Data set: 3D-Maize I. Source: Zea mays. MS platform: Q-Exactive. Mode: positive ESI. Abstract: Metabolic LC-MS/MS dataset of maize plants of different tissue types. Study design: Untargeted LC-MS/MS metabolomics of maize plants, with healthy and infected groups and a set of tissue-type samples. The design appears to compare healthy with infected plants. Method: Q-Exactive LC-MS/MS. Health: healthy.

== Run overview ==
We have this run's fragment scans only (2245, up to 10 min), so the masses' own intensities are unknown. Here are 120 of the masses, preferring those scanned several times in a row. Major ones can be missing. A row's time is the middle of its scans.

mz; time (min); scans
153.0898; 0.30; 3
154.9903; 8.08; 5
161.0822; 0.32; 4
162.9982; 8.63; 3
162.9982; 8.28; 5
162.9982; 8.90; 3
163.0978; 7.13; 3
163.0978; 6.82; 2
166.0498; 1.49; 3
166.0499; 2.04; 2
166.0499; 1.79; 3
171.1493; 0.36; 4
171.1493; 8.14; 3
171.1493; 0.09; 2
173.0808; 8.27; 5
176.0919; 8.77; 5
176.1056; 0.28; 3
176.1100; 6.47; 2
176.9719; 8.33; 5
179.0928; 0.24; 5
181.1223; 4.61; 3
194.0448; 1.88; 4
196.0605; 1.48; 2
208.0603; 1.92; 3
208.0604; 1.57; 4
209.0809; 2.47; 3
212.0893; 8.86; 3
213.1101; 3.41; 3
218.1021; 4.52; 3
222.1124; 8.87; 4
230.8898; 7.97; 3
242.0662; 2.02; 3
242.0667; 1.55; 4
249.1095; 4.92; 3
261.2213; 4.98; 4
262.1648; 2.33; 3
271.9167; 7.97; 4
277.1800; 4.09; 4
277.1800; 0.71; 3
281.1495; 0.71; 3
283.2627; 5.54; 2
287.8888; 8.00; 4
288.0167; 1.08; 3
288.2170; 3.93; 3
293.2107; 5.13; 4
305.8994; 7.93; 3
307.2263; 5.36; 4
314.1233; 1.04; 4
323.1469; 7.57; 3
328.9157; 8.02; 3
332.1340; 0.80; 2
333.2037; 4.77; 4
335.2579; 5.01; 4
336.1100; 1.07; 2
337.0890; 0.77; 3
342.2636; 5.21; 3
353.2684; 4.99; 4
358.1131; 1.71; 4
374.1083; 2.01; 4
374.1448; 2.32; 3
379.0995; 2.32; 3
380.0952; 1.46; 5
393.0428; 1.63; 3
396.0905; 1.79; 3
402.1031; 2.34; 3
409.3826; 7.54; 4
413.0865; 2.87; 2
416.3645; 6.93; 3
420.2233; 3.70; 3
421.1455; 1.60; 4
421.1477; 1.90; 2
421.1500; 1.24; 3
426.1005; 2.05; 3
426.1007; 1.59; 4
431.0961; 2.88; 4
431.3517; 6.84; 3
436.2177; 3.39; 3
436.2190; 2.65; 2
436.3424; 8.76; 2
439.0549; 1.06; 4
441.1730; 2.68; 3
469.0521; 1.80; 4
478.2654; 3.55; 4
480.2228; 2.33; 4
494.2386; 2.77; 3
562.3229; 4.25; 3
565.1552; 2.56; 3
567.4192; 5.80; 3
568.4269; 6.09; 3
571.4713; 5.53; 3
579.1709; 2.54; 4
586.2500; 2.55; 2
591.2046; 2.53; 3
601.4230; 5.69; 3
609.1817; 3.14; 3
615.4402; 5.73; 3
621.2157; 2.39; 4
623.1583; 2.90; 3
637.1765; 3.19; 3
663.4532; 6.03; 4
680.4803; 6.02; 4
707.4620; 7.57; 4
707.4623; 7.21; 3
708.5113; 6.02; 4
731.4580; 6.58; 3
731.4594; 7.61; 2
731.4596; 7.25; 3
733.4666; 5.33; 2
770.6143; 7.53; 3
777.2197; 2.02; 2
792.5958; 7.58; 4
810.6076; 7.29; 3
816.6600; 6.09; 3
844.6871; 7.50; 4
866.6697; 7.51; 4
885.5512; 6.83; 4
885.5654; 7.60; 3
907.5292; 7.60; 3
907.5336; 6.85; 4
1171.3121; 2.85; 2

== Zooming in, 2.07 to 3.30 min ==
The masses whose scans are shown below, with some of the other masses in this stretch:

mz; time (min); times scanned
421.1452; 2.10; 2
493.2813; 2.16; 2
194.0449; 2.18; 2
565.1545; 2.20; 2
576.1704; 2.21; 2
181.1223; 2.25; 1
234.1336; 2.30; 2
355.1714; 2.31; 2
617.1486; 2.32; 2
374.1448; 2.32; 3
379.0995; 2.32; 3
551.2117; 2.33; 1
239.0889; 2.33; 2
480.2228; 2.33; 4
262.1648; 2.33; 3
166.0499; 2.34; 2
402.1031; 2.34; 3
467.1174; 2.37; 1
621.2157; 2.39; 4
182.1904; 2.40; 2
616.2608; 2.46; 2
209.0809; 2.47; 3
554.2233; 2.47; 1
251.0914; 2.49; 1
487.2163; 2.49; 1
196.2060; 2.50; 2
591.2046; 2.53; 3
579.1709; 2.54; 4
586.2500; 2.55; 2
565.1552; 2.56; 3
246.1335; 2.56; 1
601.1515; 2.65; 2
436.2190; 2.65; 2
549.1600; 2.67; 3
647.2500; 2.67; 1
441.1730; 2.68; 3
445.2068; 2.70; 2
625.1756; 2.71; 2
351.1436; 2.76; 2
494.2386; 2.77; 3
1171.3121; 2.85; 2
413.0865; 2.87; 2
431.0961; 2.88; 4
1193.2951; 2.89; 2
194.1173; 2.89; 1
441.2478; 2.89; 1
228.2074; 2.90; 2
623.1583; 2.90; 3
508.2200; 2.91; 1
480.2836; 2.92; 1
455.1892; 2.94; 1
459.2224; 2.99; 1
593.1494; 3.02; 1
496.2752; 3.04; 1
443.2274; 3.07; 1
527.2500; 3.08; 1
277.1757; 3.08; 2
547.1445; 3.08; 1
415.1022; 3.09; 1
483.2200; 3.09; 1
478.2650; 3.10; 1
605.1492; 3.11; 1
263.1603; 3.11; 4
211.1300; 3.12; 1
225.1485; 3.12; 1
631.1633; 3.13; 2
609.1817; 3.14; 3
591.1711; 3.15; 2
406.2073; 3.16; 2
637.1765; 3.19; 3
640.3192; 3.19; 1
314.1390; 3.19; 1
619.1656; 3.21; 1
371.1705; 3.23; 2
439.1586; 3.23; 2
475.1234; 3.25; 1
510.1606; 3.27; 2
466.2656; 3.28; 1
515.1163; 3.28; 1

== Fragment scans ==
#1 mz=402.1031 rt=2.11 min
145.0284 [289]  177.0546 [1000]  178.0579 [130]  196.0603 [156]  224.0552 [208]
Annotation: Composition C16H20NO11+; not identified further. Estimated probability 0.96.
Peak assignments: 145.0284 C9H5O2+ | 177.0546 C10H9O3+ | 196.0603 C9H10NO4+ | 224.0552 C10H10NO5+ (C6H10O6 lost)

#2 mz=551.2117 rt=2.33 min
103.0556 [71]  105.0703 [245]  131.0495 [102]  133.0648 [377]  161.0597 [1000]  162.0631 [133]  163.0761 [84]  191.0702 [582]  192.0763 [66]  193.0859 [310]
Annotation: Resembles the [M+H-H2O]+ spectrum of a known compound (COc1ccc(C(OC2OC(CO)C(O)C(O)C2O)C(CO)Oc2ccc(C=CCO)cc2OC)cc1O, m/z 521.2017); the precursor differs by +CH2O. That gives C27H35O12+. Treat the relationship as a lead only.
Peak assignments: 105.0703 C8H9+ | 131.0495 C9H7O+ | 133.0648 C9H9O+ | 161.0597 C10H9O2+ | 163.0761 C10H11O2+ | 191.0702 C11H11O3+ | 193.0859 C11H13O3+

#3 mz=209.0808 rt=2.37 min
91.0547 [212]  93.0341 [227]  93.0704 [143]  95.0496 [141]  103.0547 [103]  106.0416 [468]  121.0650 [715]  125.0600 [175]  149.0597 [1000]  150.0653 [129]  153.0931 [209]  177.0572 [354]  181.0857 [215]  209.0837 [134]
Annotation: Composition C11H13O4+; not identified further. Estimated probability 1.00.
Peak assignments: 91.0547 C7H7+ (C4H6O4 lost) | 93.0341 C6H5O+ (C5H8O3 lost) | 93.0704 C7H9+ (C4H4O4 lost) | 95.0496 C6H7O+ (C5H6O3 lost) | 103.0547 C8H7+ (C3H6O4 lost) | 106.0416 C7H6O+• | 121.0650 C8H9O+ (C3H4O3 lost) | 125.0600 C7H9O2+ (C4H4O2 lost) | 149.0597 C9H9O2+ (C2H4O2 lost) | 181.0857 C10H13O3+ (CO lost) | 209.0837 C11H13O4+ (precursor)

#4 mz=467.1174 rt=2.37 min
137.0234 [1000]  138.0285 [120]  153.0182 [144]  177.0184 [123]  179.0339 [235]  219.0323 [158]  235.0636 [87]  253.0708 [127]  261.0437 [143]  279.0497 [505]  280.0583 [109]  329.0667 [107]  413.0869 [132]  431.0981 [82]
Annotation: Likely formula C21H22O12 ([M+H]+, ion C21H23O12+). Estimated probability 0.99.
Peak assignments: 137.0234 C7H5O3+ | 153.0182 C7H5O4+ | 177.0184 C9H5O4+ | 179.0339 C9H7O4+ | 253.0708 C12H13O6+ | 279.0497 C13H11O7+ (C8H12O5 lost) | 280.0583 C13H12O7+• | 329.0667 C17H13O7+ (C4H10O5 lost) | 413.0869 C21H17O9+ (3 H2O lost) | 431.0981 C21H19O10+ (2 H2O lost)

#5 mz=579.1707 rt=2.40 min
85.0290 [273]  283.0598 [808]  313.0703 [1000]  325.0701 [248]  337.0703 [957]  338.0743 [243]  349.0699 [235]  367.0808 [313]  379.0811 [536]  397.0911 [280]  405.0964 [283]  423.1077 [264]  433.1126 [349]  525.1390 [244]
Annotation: Composition C27H31O14+; not identified further. Estimated probability 1.00.
Peak assignments: 85.0290 C4H5O2+ | 283.0598 C16H11O5+ | 313.0703 C17H13O6+ | 325.0701 C18H13O6+ | 337.0703 C19H13O6+ | 367.0808 C20H15O7+ | 397.0911 C21H17O8+ (C6H14O6 lost) | 433.1126 C21H21O10+ (C6H10O4 lost) | 525.1390 C27H25O11+ (3 H2O lost)

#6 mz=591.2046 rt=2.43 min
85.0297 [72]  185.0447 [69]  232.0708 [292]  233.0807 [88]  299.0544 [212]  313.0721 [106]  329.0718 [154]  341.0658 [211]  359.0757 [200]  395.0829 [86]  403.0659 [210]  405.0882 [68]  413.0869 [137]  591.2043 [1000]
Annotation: Likely formula C27H36O13 ([M+Na]+, ion C27H36NaO13+). Estimated probability 0.95.
Peak assignments: 185.0447 C8H9O5+ | 232.0708 C11H13NaO4+• | 233.0807 C13H13O4+ | 299.0544 C16H11O6+ | 313.0721 C17H13O6+ | 329.0718 C10H17O12+ | 395.0829 C14H19O13+ (C13H17Na lost) | 403.0659 C17H16NaO10+ (C10H20O3 lost) | 591.2043 C27H36NaO13+ (precursor)
Candidates for C27H36O13 [M+Na]+, with the chance of each: 13% Citrusin B, COc1cc(C(O)C(CO)Oc2c(OC)cc(C=CCO)cc2OC)ccc1OC1OC(CO)C(O)C(O)C1O | 6% Guaiacylglycerol beta-sinapyl ether 7-O-glucoside, COc1cc(C(OC2OC(CO)C(O)C(O)C2O)C(CO)Oc2c(OC)cc(C=CCO)cc2OC)ccc1O | 81% none of these

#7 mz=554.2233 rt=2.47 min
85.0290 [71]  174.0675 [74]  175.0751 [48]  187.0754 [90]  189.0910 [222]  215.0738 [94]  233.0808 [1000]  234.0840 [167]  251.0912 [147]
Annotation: Likely formula C26H32O12 ([M+NH4]+, ion C26H36NO12+). Estimated probability 0.99. Likely class: Lignan glycosides.
Peak assignments: 85.0290 C4H5O2+ | 175.0751 C11H11O2+ | 187.0754 C12H11O2+ | 189.0910 C12H13O2+ | 233.0808 C13H13O4+ | 251.0912 C13H15O5+

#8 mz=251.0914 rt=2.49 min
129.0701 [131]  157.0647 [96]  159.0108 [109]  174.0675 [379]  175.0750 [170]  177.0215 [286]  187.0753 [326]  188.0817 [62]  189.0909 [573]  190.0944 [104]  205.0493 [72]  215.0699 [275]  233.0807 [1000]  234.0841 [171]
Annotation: Likely formula C13H14O5 ([M+H]+, ion C13H15O5+). Estimated probability 0.97.
Peak assignments: 129.0701 C10H9+ (C3H6O5 lost) | 157.0647 C11H9O+ (C2H6O4 lost) | 174.0675 C11H10O2+• | 175.0750 C11H11O2+ (C2H4O3 lost) | 187.0753 C12H11O2+ (CH2O2 + H2O lost) | 189.0909 C12H13O2+ (CH2O3 lost) | 205.0493 C11H9O4+ (C2H6O lost) | 215.0699 C13H11O3+ (2 H2O lost) | 233.0807 C13H13O4+ (H2O lost)
Candidates for C13H14O5 [M+H]+, with the chance of each: 6% Citrinin, CC1=C2C(=COC(C)C2C)C(=O)C(C(=O)O)=C1O | 4% Clearanol H, C=C1OC(=O)c2c(O)cc(OC)c(CO)c2C1C | 90% none of these

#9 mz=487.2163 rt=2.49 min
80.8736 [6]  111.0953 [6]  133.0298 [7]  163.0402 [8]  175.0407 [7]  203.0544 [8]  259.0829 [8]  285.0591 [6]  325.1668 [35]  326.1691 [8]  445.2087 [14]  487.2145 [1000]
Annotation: Ion formula probably C21H36NaO11+. Another ion of the same compound would help confirm this.

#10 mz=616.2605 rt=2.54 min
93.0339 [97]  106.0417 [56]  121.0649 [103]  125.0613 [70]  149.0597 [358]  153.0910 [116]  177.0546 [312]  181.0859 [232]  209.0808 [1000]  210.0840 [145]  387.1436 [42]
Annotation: Tentatively COc1cc(C(O)C(COC2OC(CO)C(O)C(O)C2O)Oc2c(OC)cc(C=CCO)cc2OC)cc(OC)c1O or a related isomer (C28H38O14, [M+NH4]+). Estimated probability 0.52.
Peak assignments: 93.0339 C6H5O+ | 121.0649 C8H9O+ | 149.0597 C9H9O2+ | 153.0910 C9H13O2+ | 177.0546 C10H9O3+ | 181.0859 C10H13O3+ | 209.0808 C11H13O4+
Candidates for C28H38O14 [M+NH4]+, with the chance of each: 7% COc1cc(C(O)C(COC2OC(CO)C(O)C(O)C2O)Oc2c(OC)cc(C=CCO)cc2OC)cc(OC)c1O | 4% COc1cc(C=CCO)cc(OC)c1OC(CO)C(O)c1cc(OC)c(OC2OC(CO)C(O)C(O)C2O)c(OC)c1 | 3% COc1cc(C(O)C(COC2C(O)OC(CO)C(O)C2O)Oc2c(OC)cc(C=CCO)cc2OC)cc(OC)c1O | 86% none of these

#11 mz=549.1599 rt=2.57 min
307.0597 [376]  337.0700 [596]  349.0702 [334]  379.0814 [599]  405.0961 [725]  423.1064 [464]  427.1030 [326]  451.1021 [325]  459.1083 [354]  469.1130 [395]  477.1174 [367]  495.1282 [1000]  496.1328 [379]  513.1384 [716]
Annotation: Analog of Isoviolanthin (CC1OC(c2c(O)c(C3OC(CO)C(O)C(O)C3O)c3oc(-c4ccc(O)cc4)cc(=O)c3c2O)C(O)C(O)C1O); mass difference -30.0106, -CH2O. So [M+H]+ of C26H28O13. The link is tentative.
Peak assignments: 307.0597 C18H11O5+ | 337.0700 C19H13O6+ | 405.0961 C23H17O7+ | 427.1030 C22H19O9+ (C4H10O4 lost) | 451.1021 C24H19O9+ | 459.1083 C26H19O8+ | 469.1130 C24H21O10+ | 477.1174 C26H21O9+ | 495.1282 C26H23O10+ (3 H2O lost) | 513.1384 C26H25O11+ (2 H2O lost)

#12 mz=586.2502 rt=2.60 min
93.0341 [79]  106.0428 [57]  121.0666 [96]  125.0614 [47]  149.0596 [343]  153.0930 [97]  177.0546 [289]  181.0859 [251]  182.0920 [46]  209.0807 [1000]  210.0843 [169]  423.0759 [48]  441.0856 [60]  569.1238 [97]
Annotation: Elutes with scan 6, and the two masses fit one molecule, C27H36O13, as [M+Na]+ there and [M+NH4]+ here. Tentatively Citrusin B, COc1cc(C(O)C(CO)Oc2c(OC)cc(C=CCO)cc2OC)ccc1OC1OC(CO)C(O)C(O)C1O or a related isomer (C27H36O13, [M+NH4]+). Estimated probability 0.52.
Peak assignments: 93.0341 C6H5O+ | 149.0596 C9H9O2+ | 177.0546 C10H9O3+ | 181.0859 C10H13O3+ | 209.0807 C11H13O4+
Candidates for C27H36O13 [M+NH4]+, with the chance of each: 30% Citrusin B, COc1cc(C(O)C(CO)Oc2c(OC)cc(C=CCO)cc2OC)ccc1OC1OC(CO)C(O)C(O)C1O | 11% Guaiacylglycerol beta-sinapyl ether 7-O-glucoside, COc1cc(C(OC2OC(CO)C(O)C(O)C2O)C(CO)Oc2c(OC)cc(C=CCO)cc2OC)ccc1O | 3% COc1cc(C(O)C(CO)Oc2c(OC)cc(C=CCOC3OC(CO)C(O)C(O)C3O)cc2OC)ccc1O | 56% none of these

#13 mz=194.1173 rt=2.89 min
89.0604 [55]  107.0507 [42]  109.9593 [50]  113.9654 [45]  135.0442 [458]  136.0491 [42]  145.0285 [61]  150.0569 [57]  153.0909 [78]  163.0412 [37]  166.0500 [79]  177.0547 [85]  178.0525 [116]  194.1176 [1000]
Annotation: Composition C11H16NO2+; not identified further. This scan alone may not settle the call. Estimated probability 0.94.
Peak assignments: 135.0442 C8H7O2+ (C3H9N lost) | 153.0909 C9H13O2+ (C2H3N lost) | 194.1176 C11H16NO2+ (precursor)

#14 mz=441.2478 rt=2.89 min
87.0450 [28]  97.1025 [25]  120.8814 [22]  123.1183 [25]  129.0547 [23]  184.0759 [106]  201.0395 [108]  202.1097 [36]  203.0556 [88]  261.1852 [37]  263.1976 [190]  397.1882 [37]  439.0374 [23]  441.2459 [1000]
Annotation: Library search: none. No formula scored well. Precursor loses C6H12O6 to 261.1852. Fragments with one fitting formula: 129.0547 C6H9O3+.

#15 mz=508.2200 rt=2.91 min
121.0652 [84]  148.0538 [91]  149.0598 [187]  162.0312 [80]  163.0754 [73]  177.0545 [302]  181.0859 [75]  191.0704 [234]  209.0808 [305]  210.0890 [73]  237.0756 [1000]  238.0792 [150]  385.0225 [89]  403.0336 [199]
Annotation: Likely formula C25H30O10 ([M+NH4]+, ion C25H34NO10+). Estimated probability 0.80.
Peak assignments: 121.0652 C8H9O+ | 149.0598 C9H9O2+ | 163.0754 C10H11O2+ | 177.0545 C10H9O3+ | 181.0859 C10H13O3+ | 191.0704 C11H11O3+ | 209.0808 C11H13O4+ | 237.0756 C12H13O5+

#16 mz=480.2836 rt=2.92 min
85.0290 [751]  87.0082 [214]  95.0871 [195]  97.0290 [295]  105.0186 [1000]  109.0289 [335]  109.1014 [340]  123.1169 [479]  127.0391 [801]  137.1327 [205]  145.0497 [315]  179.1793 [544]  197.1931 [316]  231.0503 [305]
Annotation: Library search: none. No formula scored well. Fragments with one fitting formula: 137.1327 C10H17+, 127.0391 C6H7O3+, 123.1169 C9H15+, 109.1014 C8H13+, 109.0289 C6H5O2+, 105.0186 C3H5O4+, 97.0290 C5H5O2+, 87.0082 C3H3O3+, 85.0290 C4H5O2+.

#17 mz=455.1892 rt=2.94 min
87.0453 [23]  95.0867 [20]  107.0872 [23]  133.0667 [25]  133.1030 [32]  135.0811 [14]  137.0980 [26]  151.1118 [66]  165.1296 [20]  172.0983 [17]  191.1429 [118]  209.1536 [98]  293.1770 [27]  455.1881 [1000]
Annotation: [M+Na]+ of C20H32O10; best candidate, uncertain: 1,4,7,14,17,20-hexaoxacyclohexacosane-8,13,21,26-tetrone, O=C1CCCCC(=O)OCCOCCOC(=O)CCCCC(=O)OCCOCCO1. Estimated probability 0.62. Likely class: Carboxylic acids and derivatives. Another ion of the same compound would help confirm this.
Peak assignments: 95.0867 C7H11+ | 135.0811 C9H11O+ | 151.1118 C10H15O+ | 191.1429 C13H19O+ | 209.1536 C13H21O2+ | 455.1881 C20H32NaO10+ (precursor)

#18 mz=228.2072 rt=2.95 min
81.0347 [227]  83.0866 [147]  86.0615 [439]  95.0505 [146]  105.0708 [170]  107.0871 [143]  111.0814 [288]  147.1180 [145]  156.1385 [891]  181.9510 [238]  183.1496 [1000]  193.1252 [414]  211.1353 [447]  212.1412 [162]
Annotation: Ion formula probably C12H26N3O+. This scan alone may not settle the call.

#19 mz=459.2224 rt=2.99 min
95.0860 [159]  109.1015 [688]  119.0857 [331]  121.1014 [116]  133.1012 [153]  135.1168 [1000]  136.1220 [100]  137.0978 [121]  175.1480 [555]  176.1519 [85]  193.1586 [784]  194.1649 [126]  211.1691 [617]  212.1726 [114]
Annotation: Tentatively CC1=CC(=O)CC(C)(C)C1CCC(C)OC1OC(COC(=O)CC(=O)O)C(O)C(O)C1O or a related isomer (C22H34O10, [M+H]+). Estimated probability 0.69. Likely class: Fatty Acyls.
Peak assignments: 95.0860 C7H11+ | 109.1015 C8H13+ | 119.0857 C9H11+ | 121.1014 C9H13+ | 133.1012 C10H13+ | 135.1168 C10H15+ | 175.1480 C13H19+ | 193.1586 C13H21O+ | 211.1691 C13H23O2+

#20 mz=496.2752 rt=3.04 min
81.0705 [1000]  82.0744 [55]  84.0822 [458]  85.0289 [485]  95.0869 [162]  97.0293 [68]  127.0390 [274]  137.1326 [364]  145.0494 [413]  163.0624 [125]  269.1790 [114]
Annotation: Tentatively Jasminoside N, CC(C)=CCCC(C)=CCOC1OC(COC2OC(CO)C(O)C(O)C2O)C(O)C(O)C1O or a related isomer (C22H38O11, [M+NH4]+). Estimated probability 0.51. Likely class: Prenol lipids.
Peak assignments: 81.0705 C6H9+ | 85.0289 C4H5O2+ | 97.0293 C5H5O2+ | 127.0390 C6H7O3+ | 137.1326 C10H17+ | 145.0494 C6H9O4+ | 163.0624 C9H9NO2+• | 269.1790 C18H23NO+•
Candidates for C22H38O11 [M+NH4]+, with the chance of each: 12% Jasminoside N, CC(C)=CCCC(C)=CCOC1OC(COC2OC(CO)C(O)C(O)C2O)C(O)C(O)C1O | 9% C=CC(C)(CCC=C(C)C)OC1OC(CO)C(OC2OC(CO)C(O)C(O)C2O)C(O)C1O | 6% CC(C)=CCCC(C)=CCOC1OC(CO)C(OC2OC(CO)C(O)C(O)C2O)C(O)C1O | 3% C=CC(C)(CCC=C(C)C)OC1OC(COC2OC(CO)C(O)C(O)C2O)C(O)C(O)C1O (in silico) | 70% none of these

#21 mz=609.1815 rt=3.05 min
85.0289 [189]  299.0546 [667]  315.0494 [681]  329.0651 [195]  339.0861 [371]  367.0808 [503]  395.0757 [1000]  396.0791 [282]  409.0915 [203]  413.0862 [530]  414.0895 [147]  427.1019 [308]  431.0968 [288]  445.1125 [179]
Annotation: Formula C28H32O15, ion [M+H]+. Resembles Diosmin (COc1ccc(-c2cc(=O)c3c(O)cc(OC4OC(COC5OC(C)C(O)C(O)C5O)C(O)C(O)C4O)cc3o2)cc1O) but not peak for peak; possibly an isomer. Class: Phenylpropanoids and polyketides / Flavonoids.
Peak assignments: 329.0651 C17H13O7+ | 339.0861 C19H15O6+ | 367.0808 C20H15O7+ | 413.0862 C21H17O9+ (C7H16O6 lost) | 431.0968 C21H19O10+ (C7H14O5 lost) | 445.1125 C22H21O10+ (C6H12O5 lost)

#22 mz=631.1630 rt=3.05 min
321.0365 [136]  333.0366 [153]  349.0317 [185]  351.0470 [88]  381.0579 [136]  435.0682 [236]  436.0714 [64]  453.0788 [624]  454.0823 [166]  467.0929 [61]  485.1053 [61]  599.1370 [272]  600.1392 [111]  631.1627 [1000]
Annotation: Comes out with scan 21, and the two masses fit one molecule, C28H32O15, as [M+H]+ there and [M+Na]+ here. Going by this scan only: Tentatively COc1cc2oc(-c3ccc(O)c(O)c3)cc(=O)c2c(O)c1C1OC(CO)C(O)C(O)C1OC1OC(C)C(O)C(O)C1O or a related isomer (C28H32O15, [M+Na]+). Estimated probability 0.50.
Peak assignments: 321.0365 C16H10NaO6+ | 333.0366 C17H10NaO6+ | 349.0317 C17H10NaO7+ | 351.0470 C17H12NaO7+ | 381.0579 C18H14NaO8+ | 435.0682 C21H16NaO9+ (C7H16O6 lost) | 453.0788 C21H18NaO10+ (C7H14O5 lost) | 485.1053 C22H22NaO11+ (C6H10O4 lost) | 599.1370 C27H28NaO14+ (CH4O lost) | 631.1627 C28H32NaO15+ (precursor)

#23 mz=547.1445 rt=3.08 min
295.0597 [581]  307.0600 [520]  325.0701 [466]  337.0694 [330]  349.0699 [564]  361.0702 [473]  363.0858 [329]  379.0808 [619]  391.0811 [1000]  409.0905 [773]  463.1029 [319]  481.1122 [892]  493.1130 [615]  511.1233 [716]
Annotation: Composition C26H27O13+; not identified further. Estimated probability 1.00. Likely class: Flavonoids.
Peak assignments: 295.0597 C17H11O5+ | 307.0600 C18H11O5+ | 325.0701 C18H13O6+ | 349.0699 C20H13O6+ (C6H14O7 lost) | 363.0858 C21H15O6+ (C5H12O7 lost) | 379.0808 C21H15O7+ (C5H12O6 lost) | 463.1029 C25H19O9+ | 481.1122 C25H21O10+ | 493.1130 C26H21O10+ (3 H2O lost) | 511.1233 C26H23O11+ (2 H2O lost)

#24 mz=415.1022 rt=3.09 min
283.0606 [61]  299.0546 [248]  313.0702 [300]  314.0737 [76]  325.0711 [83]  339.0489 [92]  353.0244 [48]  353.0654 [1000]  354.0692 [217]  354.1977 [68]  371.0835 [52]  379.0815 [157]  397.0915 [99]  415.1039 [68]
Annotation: Likely formula C21H18O9 ([M+H]+, ion C21H19O9+). Estimated probability 0.86. Likely class: Flavonoids.
Peak assignments: 283.0606 C16H11O5+ (C5H8O4 lost) | 299.0546 C16H11O6+ (C5H8O3 lost) | 313.0702 C17H13O6+ (C4H6O3 lost) | 325.0711 C18H13O6+ (C3H6O3 lost) | 353.0654 C19H13O7+ (C2H6O2 lost) | 379.0815 C21H15O7+ (2 H2O lost) | 397.0915 C21H17O8+ (H2O lost) | 415.1039 C21H19O9+ (precursor)
Candidates for C21H18O9 [M+H]+, with the chance of each: 10% CC1OC(c2c(O)cc(O)c3c(=O)cc(-c4ccc(O)c(O)c4)oc23)CC(=O)C1O | 90% none of these

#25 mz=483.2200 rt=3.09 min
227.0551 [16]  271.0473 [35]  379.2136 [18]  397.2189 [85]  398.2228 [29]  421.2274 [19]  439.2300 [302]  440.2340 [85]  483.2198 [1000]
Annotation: Likely formula C22H36O10 ([M+Na]+, ion C22H36NaO10+). Estimated probability 0.85.
Peak assignments: 227.0551 C10H11O6+ | 379.2136 C21H31O6+ | 397.2189 C19H34NaO7+ (C3H2O3 lost) | 439.2300 C21H36NaO8+ (CO2 lost) | 483.2198 C22H36NaO10+ (precursor)

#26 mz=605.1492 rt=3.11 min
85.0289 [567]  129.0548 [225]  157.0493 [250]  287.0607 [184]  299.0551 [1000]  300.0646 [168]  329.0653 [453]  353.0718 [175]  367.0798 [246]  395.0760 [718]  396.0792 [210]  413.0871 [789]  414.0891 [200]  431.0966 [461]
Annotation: Likely formula C28H28O15 ([M+H]+, ion C28H29O15+). Estimated probability 0.78. Likely class: Flavonoids.
Peak assignments: 85.0289 C4H5O2+ | 129.0548 C6H9O3+ | 157.0493 C7H9O4+ | 287.0607 C8H15O11+ | 299.0551 C16H11O6+ | 300.0646 C16H12O6+• | 329.0653 C17H13O7+ | 353.0718 C12H17O12+ | 395.0760 C21H15O8+ | 413.0871 C21H17O9+ (C7H12O6 lost) | 431.0966 C21H19O10+ (C7H10O5 lost)

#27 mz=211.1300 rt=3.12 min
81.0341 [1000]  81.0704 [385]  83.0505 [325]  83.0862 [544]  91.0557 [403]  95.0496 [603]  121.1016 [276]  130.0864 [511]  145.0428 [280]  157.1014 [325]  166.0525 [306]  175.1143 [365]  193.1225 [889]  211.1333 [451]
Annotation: Composition C12H19O3+; not identified further.

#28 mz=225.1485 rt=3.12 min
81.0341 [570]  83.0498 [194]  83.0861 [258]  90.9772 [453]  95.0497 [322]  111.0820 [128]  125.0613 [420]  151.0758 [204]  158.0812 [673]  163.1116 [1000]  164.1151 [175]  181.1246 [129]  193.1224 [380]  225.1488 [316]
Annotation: Likely formula C13H20O3 ([M+H]+, ion C13H21O3+).

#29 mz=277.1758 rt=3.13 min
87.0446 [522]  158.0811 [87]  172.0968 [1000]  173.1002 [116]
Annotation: Ion formula probably C12H25N2O5+. Estimated probability 0.90.
Peak assignments: 87.0446 C4H7O2+ (C8H18N2O3 lost) | 158.0811 C7H12NO3+ (C5H13NO2 lost) | 172.0968 C8H14NO3+ (C4H11NO2 lost)

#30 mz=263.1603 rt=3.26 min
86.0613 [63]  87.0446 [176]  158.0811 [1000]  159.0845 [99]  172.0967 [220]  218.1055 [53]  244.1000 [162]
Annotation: Ion formula probably C11H23N2O5+. Another ion of the same compound would help confirm this. Estimated probability 0.81.
Peak assignments: 87.0446 C4H7O2+ (C7H16N2O3 lost) | 158.0811 C7H12NO3+ (C4H11NO2 lost) | 172.0967 C8H14NO3+ (C3H9NO2 lost)

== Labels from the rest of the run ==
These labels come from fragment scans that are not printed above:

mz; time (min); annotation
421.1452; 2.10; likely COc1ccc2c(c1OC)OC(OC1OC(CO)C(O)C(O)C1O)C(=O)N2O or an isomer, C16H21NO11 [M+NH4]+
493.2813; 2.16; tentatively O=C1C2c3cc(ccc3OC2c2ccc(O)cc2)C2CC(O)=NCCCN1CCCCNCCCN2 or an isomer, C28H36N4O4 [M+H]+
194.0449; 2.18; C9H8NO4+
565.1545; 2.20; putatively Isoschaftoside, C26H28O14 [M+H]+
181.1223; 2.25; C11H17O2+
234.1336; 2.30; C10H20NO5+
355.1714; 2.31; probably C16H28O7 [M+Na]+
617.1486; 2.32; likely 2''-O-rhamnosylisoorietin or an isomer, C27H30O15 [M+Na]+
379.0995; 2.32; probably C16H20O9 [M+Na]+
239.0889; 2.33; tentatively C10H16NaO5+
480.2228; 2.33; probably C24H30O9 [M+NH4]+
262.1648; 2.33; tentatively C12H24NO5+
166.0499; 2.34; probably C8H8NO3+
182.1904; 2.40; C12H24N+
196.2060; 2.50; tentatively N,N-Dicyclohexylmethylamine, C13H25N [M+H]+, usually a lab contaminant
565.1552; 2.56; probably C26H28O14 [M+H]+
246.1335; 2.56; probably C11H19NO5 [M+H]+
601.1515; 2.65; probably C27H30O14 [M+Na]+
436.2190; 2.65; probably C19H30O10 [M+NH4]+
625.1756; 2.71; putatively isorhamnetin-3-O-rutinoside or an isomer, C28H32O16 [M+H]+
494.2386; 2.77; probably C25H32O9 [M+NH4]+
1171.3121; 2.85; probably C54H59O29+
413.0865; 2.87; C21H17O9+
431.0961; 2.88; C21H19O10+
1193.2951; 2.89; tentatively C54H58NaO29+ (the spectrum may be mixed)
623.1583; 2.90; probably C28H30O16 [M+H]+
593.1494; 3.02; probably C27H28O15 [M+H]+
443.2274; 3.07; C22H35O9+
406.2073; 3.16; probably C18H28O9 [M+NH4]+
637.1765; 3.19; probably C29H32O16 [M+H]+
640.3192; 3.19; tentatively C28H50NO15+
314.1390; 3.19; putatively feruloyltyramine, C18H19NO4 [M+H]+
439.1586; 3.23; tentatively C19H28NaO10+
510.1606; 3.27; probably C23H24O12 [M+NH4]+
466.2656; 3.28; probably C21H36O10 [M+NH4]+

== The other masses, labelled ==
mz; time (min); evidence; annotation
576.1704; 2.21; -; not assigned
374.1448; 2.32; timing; probably [M+NH4]+ of the molecule that gives 379.0995 (C16H20O9)
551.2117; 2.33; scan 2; C27H35O12+
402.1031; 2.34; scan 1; C16H20NO11+
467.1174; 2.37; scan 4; probably C21H22O12 [M+H]+
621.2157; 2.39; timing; probably [M+Na]+ of the molecule that gives 616.2608 (C28H38O14)
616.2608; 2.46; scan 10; tentatively COc1cc(C(O)C(COC2OC(CO)C(O)C(O)C2O)Oc2c(OC)cc(C=CCO)cc2OC)cc(OC)c1O or an isomer, C28H38O14 [M+NH4]+
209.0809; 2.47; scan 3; C11H13O4+
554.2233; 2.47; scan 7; probably C26H32O12 [M+NH4]+
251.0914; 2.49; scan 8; probably C13H14O5 [M+H]+
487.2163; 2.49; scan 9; tentatively C21H36NaO11+
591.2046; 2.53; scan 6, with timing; probably [M+Na]+ of the molecule that gives 586.2500 (tentatively Citrusin B or an isomer)
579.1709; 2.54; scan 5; C27H31O14+
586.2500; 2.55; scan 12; tentatively Citrusin B or an isomer, C27H36O13 [M+NH4]+
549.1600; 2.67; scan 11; probably C26H28O13 [M+H]+
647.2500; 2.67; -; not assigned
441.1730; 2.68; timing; probably [M+Na]+ of the molecule that gives 436.2190 (C19H30O10)
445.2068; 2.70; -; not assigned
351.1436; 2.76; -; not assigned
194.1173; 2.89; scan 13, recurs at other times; probably C11H16NO2+ (perhaps background, or a peak's tail)
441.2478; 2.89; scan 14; not assigned
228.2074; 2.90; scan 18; tentatively C12H26N3O+
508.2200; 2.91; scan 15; probably C25H30O10 [M+NH4]+
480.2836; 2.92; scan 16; not assigned
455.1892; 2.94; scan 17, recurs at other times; tentatively 1,4,7,14,17,20-hexaoxacyclohexacosane-8,13,21,26-tetrone, C20H32O10 [M+Na]+, usually a lab contaminant (perhaps background, or a peak's tail)
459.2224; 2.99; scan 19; tentatively CC1=CC(=O)CC(C)(C)C1CCC(C)OC1OC(COC(=O)CC(=O)O)C(O)C(O)C1O or an isomer, C22H34O10 [M+H]+
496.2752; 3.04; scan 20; tentatively Jasminoside N or an isomer, C22H38O11 [M+NH4]+
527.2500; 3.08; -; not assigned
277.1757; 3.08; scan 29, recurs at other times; tentatively C12H25N2O5+ (perhaps background, or a peak's tail)
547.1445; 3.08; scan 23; C26H27O13+
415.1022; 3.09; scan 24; probably C21H18O9 [M+H]+
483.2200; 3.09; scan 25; probably C22H36O10 [M+Na]+
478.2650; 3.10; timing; probably [M+NH4]+ of the molecule that gives 483.2200 (C22H36O10)
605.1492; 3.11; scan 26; probably C28H28O15 [M+H]+
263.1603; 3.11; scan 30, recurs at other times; tentatively C11H23N2O5+ (perhaps background, or a peak's tail)
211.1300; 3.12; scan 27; probably C12H19O3+
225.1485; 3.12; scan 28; probably C13H20O3 [M+H]+
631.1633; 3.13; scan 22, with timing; tentatively COc1cc2oc(-c3ccc(O)c(O)c3)cc(=O)c2c(O)c1C1OC(CO)C(O)C(O)C1OC1OC(C)C(O)C(O)C1O or an isomer, C28H32O15 [M+Na]+, though it may just be [M+Na]+ of the molecule that gives 609.1817 (tentatively Diosmin or an isomer)
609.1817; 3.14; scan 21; tentatively Diosmin or an isomer, C28H32O15 [M+H]+
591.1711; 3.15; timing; probably [M+H-H2O]+ of the molecule that gives 609.1817 (tentatively Diosmin or an isomer)
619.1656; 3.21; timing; probably [M+H-H2O]+ of the molecule that gives 637.1765 (C29H32O16)
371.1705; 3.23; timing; probably [M+H-H2O]+ of the molecule that gives 406.2073 (C18H28O9)
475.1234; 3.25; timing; probably [M+H-H2O]+ of the molecule that gives 510.1606 (C23H24O12)
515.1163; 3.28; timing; probably [M+Na]+ of the molecule that gives 510.1606 (C23H24O12)

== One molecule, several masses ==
- At 2.32 min, 2 masses probably come from one molecule, C16H20O9: 379.0995 [M+Na]+ and 374.1448 [M+NH4]+.
- At 2.46 min, 2 masses probably come from one molecule, tentatively COc1cc(C(O)C(COC2OC(CO)C(O)C(O)C2O)Oc2c(OC)cc(C=CCO)cc2OC)cc(OC)c1O or an isomer (C28H38O14): 616.2608 [M+NH4]+ and 621.2157 [M+Na]+.
- At 2.55 min, 2 masses probably come from one molecule, tentatively Citrusin B or an isomer (C27H36O13): 586.2500 [M+NH4]+ and 591.2046 [M+Na]+.
- At 2.65 min, 2 masses probably come from one molecule, C19H30O10: 436.2190 [M+NH4]+ and 441.1730 [M+Na]+.
- At 3.09 min, 2 masses probably come from one molecule, C22H36O10: 483.2200 [M+Na]+ and 478.2650 [M+NH4]+.
- At 3.14 min, 2 masses probably come from one molecule, tentatively Diosmin or an isomer (C28H32O15): 609.1817 [M+H]+ and 591.1711 [M+H-H2O]+.
- At 3.16 min, 2 masses probably come from one molecule, C18H28O9: 406.2073 [M+NH4]+ and 371.1705 [M+H-H2O]+.
- At 3.19 min, 2 masses probably come from one molecule, C29H32O16: 637.1765 [M+H]+ and 619.1656 [M+H-H2O]+.
- At 3.27 min, 3 masses probably come from one molecule, C23H24O12: 510.1606 [M+NH4]+, 515.1163 [M+Na]+ and 475.1234 [M+H-H2O]+.